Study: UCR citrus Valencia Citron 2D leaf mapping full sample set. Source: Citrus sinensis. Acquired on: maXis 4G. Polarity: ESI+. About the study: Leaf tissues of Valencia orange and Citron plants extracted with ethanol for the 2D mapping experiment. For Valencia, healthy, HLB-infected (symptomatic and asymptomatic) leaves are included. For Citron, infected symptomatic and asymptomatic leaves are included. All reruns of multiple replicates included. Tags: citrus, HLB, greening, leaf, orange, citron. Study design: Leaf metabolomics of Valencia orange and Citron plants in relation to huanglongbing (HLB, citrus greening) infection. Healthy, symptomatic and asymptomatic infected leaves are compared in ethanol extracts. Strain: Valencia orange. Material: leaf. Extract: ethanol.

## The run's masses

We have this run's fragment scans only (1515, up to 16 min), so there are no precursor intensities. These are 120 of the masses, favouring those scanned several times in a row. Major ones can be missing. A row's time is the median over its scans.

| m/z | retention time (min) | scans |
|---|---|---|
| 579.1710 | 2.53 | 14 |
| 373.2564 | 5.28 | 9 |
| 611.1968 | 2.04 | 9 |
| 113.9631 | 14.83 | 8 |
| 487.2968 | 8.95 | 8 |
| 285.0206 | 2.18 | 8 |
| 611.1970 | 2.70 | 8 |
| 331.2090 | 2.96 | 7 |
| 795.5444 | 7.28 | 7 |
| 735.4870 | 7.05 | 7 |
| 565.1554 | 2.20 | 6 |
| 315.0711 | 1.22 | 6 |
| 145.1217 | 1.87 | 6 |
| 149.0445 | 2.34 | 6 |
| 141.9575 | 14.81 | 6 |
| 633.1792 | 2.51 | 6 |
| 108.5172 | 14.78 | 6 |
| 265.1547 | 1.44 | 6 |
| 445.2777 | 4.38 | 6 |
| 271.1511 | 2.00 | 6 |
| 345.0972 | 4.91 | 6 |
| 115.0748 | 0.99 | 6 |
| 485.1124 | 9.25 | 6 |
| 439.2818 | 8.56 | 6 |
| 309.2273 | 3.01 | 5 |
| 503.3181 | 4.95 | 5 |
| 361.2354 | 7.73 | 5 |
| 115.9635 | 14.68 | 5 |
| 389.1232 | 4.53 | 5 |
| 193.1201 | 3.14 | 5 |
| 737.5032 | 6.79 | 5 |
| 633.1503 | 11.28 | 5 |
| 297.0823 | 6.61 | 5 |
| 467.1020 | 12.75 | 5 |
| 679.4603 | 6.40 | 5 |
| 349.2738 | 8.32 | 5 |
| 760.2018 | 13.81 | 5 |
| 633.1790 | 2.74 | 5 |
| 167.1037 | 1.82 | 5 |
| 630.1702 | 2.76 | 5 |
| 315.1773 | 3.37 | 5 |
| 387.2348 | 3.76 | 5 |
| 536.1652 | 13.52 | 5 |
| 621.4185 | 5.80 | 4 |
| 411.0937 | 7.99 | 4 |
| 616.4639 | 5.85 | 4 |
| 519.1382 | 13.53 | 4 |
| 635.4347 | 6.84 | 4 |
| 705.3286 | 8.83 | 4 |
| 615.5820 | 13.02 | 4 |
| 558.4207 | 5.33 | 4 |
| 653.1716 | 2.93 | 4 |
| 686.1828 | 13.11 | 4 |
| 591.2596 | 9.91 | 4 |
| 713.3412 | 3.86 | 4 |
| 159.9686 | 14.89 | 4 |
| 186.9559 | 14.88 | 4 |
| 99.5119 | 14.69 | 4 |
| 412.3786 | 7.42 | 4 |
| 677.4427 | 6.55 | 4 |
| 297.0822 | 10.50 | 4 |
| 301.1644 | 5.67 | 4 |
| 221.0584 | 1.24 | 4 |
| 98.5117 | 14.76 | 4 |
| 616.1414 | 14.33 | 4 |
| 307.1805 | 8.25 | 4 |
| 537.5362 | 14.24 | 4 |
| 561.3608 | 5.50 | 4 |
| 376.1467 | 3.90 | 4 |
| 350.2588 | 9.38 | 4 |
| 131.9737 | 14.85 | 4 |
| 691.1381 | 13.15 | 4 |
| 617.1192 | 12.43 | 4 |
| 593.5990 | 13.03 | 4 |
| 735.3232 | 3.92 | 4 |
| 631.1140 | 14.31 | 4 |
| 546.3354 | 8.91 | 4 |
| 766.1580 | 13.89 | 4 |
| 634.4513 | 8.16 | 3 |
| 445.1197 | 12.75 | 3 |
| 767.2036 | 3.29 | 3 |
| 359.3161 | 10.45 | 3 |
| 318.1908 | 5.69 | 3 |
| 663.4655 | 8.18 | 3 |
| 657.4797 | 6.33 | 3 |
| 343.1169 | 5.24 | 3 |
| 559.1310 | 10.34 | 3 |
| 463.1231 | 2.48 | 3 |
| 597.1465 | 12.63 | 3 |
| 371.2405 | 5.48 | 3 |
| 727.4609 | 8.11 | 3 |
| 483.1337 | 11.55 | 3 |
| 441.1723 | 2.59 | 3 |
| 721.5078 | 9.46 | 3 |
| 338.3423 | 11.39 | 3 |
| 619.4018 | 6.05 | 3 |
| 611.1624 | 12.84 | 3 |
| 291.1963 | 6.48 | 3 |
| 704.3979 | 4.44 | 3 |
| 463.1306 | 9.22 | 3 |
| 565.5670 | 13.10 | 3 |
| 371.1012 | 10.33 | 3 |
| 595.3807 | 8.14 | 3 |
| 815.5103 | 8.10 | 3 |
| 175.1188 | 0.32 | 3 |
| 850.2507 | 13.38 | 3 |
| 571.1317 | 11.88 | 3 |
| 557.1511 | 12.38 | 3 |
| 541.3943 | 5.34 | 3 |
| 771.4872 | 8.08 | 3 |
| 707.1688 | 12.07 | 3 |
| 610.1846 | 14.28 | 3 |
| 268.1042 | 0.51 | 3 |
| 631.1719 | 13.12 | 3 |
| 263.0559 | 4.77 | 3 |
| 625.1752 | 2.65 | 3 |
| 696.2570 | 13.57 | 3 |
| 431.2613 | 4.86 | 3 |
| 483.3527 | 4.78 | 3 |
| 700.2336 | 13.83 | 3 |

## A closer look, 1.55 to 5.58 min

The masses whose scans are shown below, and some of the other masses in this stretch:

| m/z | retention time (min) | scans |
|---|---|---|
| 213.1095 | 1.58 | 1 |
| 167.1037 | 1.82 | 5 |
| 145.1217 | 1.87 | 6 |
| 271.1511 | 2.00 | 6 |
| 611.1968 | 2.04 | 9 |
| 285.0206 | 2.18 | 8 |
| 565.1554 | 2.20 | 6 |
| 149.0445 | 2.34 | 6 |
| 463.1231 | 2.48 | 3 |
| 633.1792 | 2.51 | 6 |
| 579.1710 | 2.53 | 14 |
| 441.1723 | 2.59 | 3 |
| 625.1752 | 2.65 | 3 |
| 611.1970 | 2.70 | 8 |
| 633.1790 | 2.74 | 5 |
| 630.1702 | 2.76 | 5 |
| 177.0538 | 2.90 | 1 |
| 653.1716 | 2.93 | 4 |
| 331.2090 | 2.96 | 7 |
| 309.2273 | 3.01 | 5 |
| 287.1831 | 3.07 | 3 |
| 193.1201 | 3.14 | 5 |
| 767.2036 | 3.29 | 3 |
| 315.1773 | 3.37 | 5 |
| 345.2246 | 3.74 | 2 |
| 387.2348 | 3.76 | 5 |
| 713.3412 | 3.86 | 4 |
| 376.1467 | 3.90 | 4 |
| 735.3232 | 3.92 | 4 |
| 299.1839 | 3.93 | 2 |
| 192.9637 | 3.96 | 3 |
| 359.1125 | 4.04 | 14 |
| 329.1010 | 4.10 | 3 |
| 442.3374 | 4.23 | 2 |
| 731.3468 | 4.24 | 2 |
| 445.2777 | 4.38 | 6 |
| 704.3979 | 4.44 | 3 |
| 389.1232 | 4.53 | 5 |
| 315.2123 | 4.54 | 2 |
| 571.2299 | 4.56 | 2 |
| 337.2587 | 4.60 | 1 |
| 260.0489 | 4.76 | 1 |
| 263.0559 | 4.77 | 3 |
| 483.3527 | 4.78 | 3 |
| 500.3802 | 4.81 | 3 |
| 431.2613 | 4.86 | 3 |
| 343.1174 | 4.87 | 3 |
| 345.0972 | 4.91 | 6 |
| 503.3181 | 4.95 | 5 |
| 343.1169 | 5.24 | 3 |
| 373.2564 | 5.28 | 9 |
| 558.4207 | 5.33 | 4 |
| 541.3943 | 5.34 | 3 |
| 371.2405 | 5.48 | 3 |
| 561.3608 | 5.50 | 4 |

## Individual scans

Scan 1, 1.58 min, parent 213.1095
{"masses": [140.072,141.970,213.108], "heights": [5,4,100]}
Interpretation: Tentative composition C9H18NaO4+. Another ion of the same compound would help confirm this.

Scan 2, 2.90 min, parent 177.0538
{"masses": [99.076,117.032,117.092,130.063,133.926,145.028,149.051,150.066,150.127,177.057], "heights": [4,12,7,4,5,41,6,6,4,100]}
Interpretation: Precursor loses C2H4O2 to 117.032.

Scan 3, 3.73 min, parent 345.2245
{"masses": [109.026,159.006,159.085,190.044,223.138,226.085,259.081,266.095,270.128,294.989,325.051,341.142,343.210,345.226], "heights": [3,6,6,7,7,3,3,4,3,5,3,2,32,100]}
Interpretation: Tentative composition C16H34NaO6+. Another ion of the same compound would help confirm this.

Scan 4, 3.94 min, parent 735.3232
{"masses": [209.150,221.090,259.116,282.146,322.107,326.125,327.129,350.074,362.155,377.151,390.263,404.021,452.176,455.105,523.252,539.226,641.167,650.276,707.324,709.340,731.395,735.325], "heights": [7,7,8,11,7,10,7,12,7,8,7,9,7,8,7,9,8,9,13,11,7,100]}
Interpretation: Tentative composition C37H44N8NaO7+. Another ion of the same compound would help confirm this. (p = 0.68).
Assigned peaks:
735.325 = C37H44N8NaO7+ (precursor)
707.324 = C36H44N8NaO6+ (CO lost)

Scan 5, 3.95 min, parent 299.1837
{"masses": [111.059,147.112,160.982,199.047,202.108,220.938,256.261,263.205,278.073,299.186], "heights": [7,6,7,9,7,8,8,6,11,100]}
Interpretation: Tentative composition C16H27O5+. This scan alone may not settle the call.

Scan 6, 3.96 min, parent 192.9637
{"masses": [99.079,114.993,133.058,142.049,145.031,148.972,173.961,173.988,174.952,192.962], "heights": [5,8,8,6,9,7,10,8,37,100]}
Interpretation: Likely inorganic or metal-containing ion. This scan alone may not settle the call. (p = 0.66)

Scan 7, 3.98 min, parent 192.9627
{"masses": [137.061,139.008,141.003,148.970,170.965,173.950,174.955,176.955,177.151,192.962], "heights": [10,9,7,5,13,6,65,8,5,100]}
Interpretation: Likely inorganic or metal-containing ion. This scan alone may not settle the call. (p = 0.77)

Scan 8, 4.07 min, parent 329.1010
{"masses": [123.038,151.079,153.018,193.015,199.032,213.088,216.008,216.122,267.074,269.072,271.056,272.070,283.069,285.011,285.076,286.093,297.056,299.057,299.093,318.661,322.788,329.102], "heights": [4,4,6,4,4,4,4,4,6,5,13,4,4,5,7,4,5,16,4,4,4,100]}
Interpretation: Tentative composition C18H17O6+.

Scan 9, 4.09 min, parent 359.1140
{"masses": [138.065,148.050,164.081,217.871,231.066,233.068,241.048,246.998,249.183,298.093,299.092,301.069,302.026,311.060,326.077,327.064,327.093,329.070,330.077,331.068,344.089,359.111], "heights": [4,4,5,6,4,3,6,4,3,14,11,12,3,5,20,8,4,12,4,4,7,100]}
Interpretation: C19H19O7+; most likely C19H18O7 as [M+H]+. No structure assigned.

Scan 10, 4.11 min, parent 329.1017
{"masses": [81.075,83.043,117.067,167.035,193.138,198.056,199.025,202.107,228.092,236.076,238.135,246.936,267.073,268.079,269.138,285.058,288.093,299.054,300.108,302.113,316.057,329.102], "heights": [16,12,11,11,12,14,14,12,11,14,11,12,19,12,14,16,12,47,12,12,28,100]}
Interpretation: Tentative composition C18H17O6+.

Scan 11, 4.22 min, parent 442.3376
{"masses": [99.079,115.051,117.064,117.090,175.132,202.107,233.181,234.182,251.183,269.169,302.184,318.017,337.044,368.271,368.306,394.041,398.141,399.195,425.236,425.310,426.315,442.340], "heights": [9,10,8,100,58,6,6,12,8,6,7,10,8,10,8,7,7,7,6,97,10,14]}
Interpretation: [M+NH4]+ of C21H44O8; a weak lead is PPG (7), CC(O)COC(C)COC(C)COC(C)COC(C)COC(C)COC(C)CO or something close to it. This scan alone may not settle the call. (p = 0.56).
Chance of each structure for C21H44O8 [M+NH4]+:
PPG (7), CC(O)COC(C)COC(C)COC(C)COC(C)COC(C)COC(C)CO: 31%
something else: 69%
Assigned peaks:
442.340 = C21H48NO8+ (precursor)
425.310 = C21H45O8+ (NH3 lost)
251.183 = C12H27O5+
202.107 = C9H16NO4+
175.132 = C9H19O3+
117.090 = C6H13O2+
99.079 = C6H11O+

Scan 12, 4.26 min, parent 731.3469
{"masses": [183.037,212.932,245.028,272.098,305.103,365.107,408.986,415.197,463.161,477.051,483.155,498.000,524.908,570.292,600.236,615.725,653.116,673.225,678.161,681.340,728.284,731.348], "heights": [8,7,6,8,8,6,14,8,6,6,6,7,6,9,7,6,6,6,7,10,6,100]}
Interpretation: Unknown.

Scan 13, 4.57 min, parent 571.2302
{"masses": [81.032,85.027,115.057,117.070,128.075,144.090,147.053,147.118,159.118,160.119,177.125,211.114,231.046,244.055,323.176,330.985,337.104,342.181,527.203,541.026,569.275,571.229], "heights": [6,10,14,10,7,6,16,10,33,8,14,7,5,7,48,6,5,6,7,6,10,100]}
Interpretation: Unknown.

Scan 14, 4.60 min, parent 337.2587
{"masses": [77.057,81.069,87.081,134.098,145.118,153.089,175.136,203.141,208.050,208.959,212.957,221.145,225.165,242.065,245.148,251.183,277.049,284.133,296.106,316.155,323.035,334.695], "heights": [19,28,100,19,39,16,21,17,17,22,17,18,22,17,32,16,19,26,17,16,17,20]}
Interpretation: Tentative composition C17H37O6+. This scan alone may not settle the call. Some main peaks are unassigned, so the spectrum may be mixed.

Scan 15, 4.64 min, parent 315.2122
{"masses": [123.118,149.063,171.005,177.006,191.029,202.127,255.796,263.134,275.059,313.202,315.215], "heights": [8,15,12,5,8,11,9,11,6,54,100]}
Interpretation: Tentative composition C15H32NaO5+. Another ion of the same compound would help confirm this.

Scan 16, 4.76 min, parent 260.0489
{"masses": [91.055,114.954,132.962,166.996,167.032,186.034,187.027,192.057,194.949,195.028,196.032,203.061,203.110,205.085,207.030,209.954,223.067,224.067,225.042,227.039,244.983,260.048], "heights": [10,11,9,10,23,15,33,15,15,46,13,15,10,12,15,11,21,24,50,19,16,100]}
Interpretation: Tentative composition C12H10N3O2S+. This scan alone may not settle the call. Some main peaks are unassigned, so the spectrum may be mixed.

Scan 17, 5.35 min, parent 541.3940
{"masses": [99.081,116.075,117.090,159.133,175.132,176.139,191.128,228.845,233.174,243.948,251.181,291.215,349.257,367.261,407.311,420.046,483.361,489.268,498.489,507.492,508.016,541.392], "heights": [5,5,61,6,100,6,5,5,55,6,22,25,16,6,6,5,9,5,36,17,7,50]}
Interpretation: Likely PPG (9), CC(O)COC(C)COC(C)COC(C)COC(C)COC(C)COC(C)COC(C)COC(C)CO (C27H56O10, [M+H]+). (p = 0.83). Likely class: Organooxygen compounds.
Chance of each structure for C27H56O10 [M+H]+:
PPG (9), CC(O)COC(C)COC(C)COC(C)COC(C)COC(C)COC(C)COC(C)COC(C)CO: 83%
something else: 17%
Assigned peaks:
541.392 = C27H57O10+ (precursor)
349.257 = C18H37O6+
291.215 = C15H31O5+
233.174 = C12H25O4+
191.128 = C9H19O4+
175.132 = C9H19O3+
117.090 = C6H13O2+
99.081 = C6H11O+

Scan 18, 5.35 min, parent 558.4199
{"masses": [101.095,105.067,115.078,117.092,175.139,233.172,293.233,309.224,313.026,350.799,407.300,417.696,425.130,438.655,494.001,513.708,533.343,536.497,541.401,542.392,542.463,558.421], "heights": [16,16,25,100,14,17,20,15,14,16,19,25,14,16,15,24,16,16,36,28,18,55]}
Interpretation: Elutes with scan 17, and together they fit one molecule, C27H56O10, as [M+H]+ there and [M+NH4]+ here. The ion is then C27H60NO10+.

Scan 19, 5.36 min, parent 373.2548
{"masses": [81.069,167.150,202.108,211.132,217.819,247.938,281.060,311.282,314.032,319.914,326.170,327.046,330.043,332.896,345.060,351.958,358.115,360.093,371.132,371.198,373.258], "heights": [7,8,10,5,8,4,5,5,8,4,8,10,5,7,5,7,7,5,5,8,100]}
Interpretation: Tentative composition C18H38NaO6+. Another ion of the same compound would help confirm this.

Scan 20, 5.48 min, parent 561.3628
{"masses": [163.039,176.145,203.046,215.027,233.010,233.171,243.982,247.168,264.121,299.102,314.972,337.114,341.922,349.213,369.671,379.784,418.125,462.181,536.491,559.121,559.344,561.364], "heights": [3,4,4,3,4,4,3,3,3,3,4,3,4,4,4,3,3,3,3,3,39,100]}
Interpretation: Tentative composition C27H54NaO10+. Another ion of the same compound would help confirm this.

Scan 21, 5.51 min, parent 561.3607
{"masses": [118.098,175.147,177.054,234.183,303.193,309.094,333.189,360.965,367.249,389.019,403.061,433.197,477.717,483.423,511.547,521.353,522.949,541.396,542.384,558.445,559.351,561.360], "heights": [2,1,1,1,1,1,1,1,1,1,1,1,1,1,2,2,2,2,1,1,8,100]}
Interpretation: Tentative composition C27H54NaO10+. Another ion of the same compound would help confirm this.

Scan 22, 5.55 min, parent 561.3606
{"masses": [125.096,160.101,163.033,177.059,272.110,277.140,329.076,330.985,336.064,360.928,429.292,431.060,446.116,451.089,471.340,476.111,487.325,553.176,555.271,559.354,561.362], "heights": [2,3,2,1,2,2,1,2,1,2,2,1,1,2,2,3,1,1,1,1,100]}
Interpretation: Tentative composition C27H54NaO10+. Another ion of the same compound would help confirm this.

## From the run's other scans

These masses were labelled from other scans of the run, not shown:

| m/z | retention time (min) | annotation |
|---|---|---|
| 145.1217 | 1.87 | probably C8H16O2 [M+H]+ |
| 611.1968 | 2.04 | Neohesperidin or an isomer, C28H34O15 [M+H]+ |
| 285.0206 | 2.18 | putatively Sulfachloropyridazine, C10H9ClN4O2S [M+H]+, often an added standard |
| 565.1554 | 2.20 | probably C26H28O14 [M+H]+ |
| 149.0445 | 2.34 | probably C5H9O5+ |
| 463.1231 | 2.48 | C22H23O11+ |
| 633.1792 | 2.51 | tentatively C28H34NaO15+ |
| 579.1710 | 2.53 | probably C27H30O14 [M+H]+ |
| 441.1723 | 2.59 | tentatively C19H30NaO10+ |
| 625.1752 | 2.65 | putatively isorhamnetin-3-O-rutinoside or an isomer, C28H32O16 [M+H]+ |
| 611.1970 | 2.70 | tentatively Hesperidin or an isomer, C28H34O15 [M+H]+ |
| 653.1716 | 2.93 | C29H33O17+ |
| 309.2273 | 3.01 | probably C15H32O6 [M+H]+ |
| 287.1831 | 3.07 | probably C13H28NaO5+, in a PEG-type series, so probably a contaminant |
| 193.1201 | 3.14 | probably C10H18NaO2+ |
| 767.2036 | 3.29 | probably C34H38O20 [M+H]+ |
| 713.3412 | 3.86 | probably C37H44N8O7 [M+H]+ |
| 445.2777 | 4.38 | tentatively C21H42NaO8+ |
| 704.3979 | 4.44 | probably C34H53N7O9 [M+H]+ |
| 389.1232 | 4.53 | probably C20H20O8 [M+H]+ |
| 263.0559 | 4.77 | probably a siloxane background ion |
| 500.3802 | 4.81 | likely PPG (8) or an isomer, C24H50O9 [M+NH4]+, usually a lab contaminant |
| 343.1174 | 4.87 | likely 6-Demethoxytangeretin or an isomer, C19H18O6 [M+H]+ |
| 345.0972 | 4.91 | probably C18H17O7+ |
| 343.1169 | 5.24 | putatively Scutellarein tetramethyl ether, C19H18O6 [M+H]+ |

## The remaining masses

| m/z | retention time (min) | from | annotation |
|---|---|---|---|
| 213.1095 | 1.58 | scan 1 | tentatively C9H18NaO4+ |
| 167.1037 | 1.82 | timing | probably [M+Na]+ of the molecule that gives 145.1217 (C8H16O2) |
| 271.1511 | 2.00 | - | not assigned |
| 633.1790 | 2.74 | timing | probably [M+Na]+ of the molecule that gives 611.1970 (tentatively Hesperidin or an isomer) |
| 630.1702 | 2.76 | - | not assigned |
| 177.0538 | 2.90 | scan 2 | not assigned |
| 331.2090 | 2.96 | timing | probably [M+Na]+ of the molecule that gives 309.2273 (C15H32O6) |
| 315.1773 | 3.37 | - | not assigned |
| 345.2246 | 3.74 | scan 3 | tentatively C16H34NaO6+ |
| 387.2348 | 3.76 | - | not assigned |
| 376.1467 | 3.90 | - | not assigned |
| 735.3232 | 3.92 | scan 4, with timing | probably [M+Na]+ of the molecule that gives 713.3412 (C37H44N8O7) |
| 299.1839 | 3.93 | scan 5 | tentatively C16H27O5+ |
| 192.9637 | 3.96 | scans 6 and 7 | probably an inorganic or metal-containing ion |
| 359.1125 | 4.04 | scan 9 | probably C19H18O7 [M+H]+ |
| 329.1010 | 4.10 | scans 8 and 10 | tentatively C18H17O6+ |
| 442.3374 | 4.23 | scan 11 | tentatively PPG (7) or an isomer, C21H44O8 [M+NH4]+, usually a lab contaminant |
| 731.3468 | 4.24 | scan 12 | not assigned |
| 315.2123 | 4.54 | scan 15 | tentatively C15H32NaO5+ |
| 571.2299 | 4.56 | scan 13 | not assigned |
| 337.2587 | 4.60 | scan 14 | tentatively C17H37O6+ (the spectrum may be mixed) |
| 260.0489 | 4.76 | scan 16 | tentatively C12H10N3O2S+ (the spectrum may be mixed) |
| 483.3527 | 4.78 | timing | probably [M+H]+ of the molecule that gives 500.3802 (likely PPG (8) or an isomer), usually a lab contaminant |
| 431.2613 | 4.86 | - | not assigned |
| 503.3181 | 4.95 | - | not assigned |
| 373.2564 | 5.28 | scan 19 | tentatively C18H38NaO6+ |
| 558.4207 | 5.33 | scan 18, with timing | probably [M+NH4]+ of the molecule that gives 541.3943 (likely PPG (9)), usually a lab contaminant |
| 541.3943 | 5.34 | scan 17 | likely PPG (9), C27H56O10 [M+H]+, usually a lab contaminant |
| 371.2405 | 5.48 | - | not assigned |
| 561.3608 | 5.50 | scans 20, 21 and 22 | tentatively C27H54NaO10+ |

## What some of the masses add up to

- At 1.87 min, 2 masses probably come from one molecule, C8H16O2: 145.1217 [M+H]+ and 167.1037 [M+Na]+.
- At 2.70 min, 2 masses probably come from one molecule, tentatively Hesperidin or an isomer (C28H34O15): 611.1970 [M+H]+ and 633.1790 [M+Na]+.
- At 3.01 min, 2 masses probably come from one molecule, C15H32O6: 309.2273 [M+H]+ and 331.2090 [M+Na]+.
- At 3.86 min, 2 masses probably come from one molecule, C37H44N8O7: 713.3412 [M+H]+ and 735.3232 [M+Na]+.
- At 4.81 min, 2 masses probably come from one molecule, likely PPG (8) or an isomer (C24H50O9), usually a lab contaminant: 500.3802 [M+NH4]+ and 483.3527 [M+H]+.
- At 5.34 min, 2 masses probably come from one molecule, likely PPG (9) (C27H56O10), usually a lab contaminant: 541.3943 [M+H]+ and 558.4207 [M+NH4]+.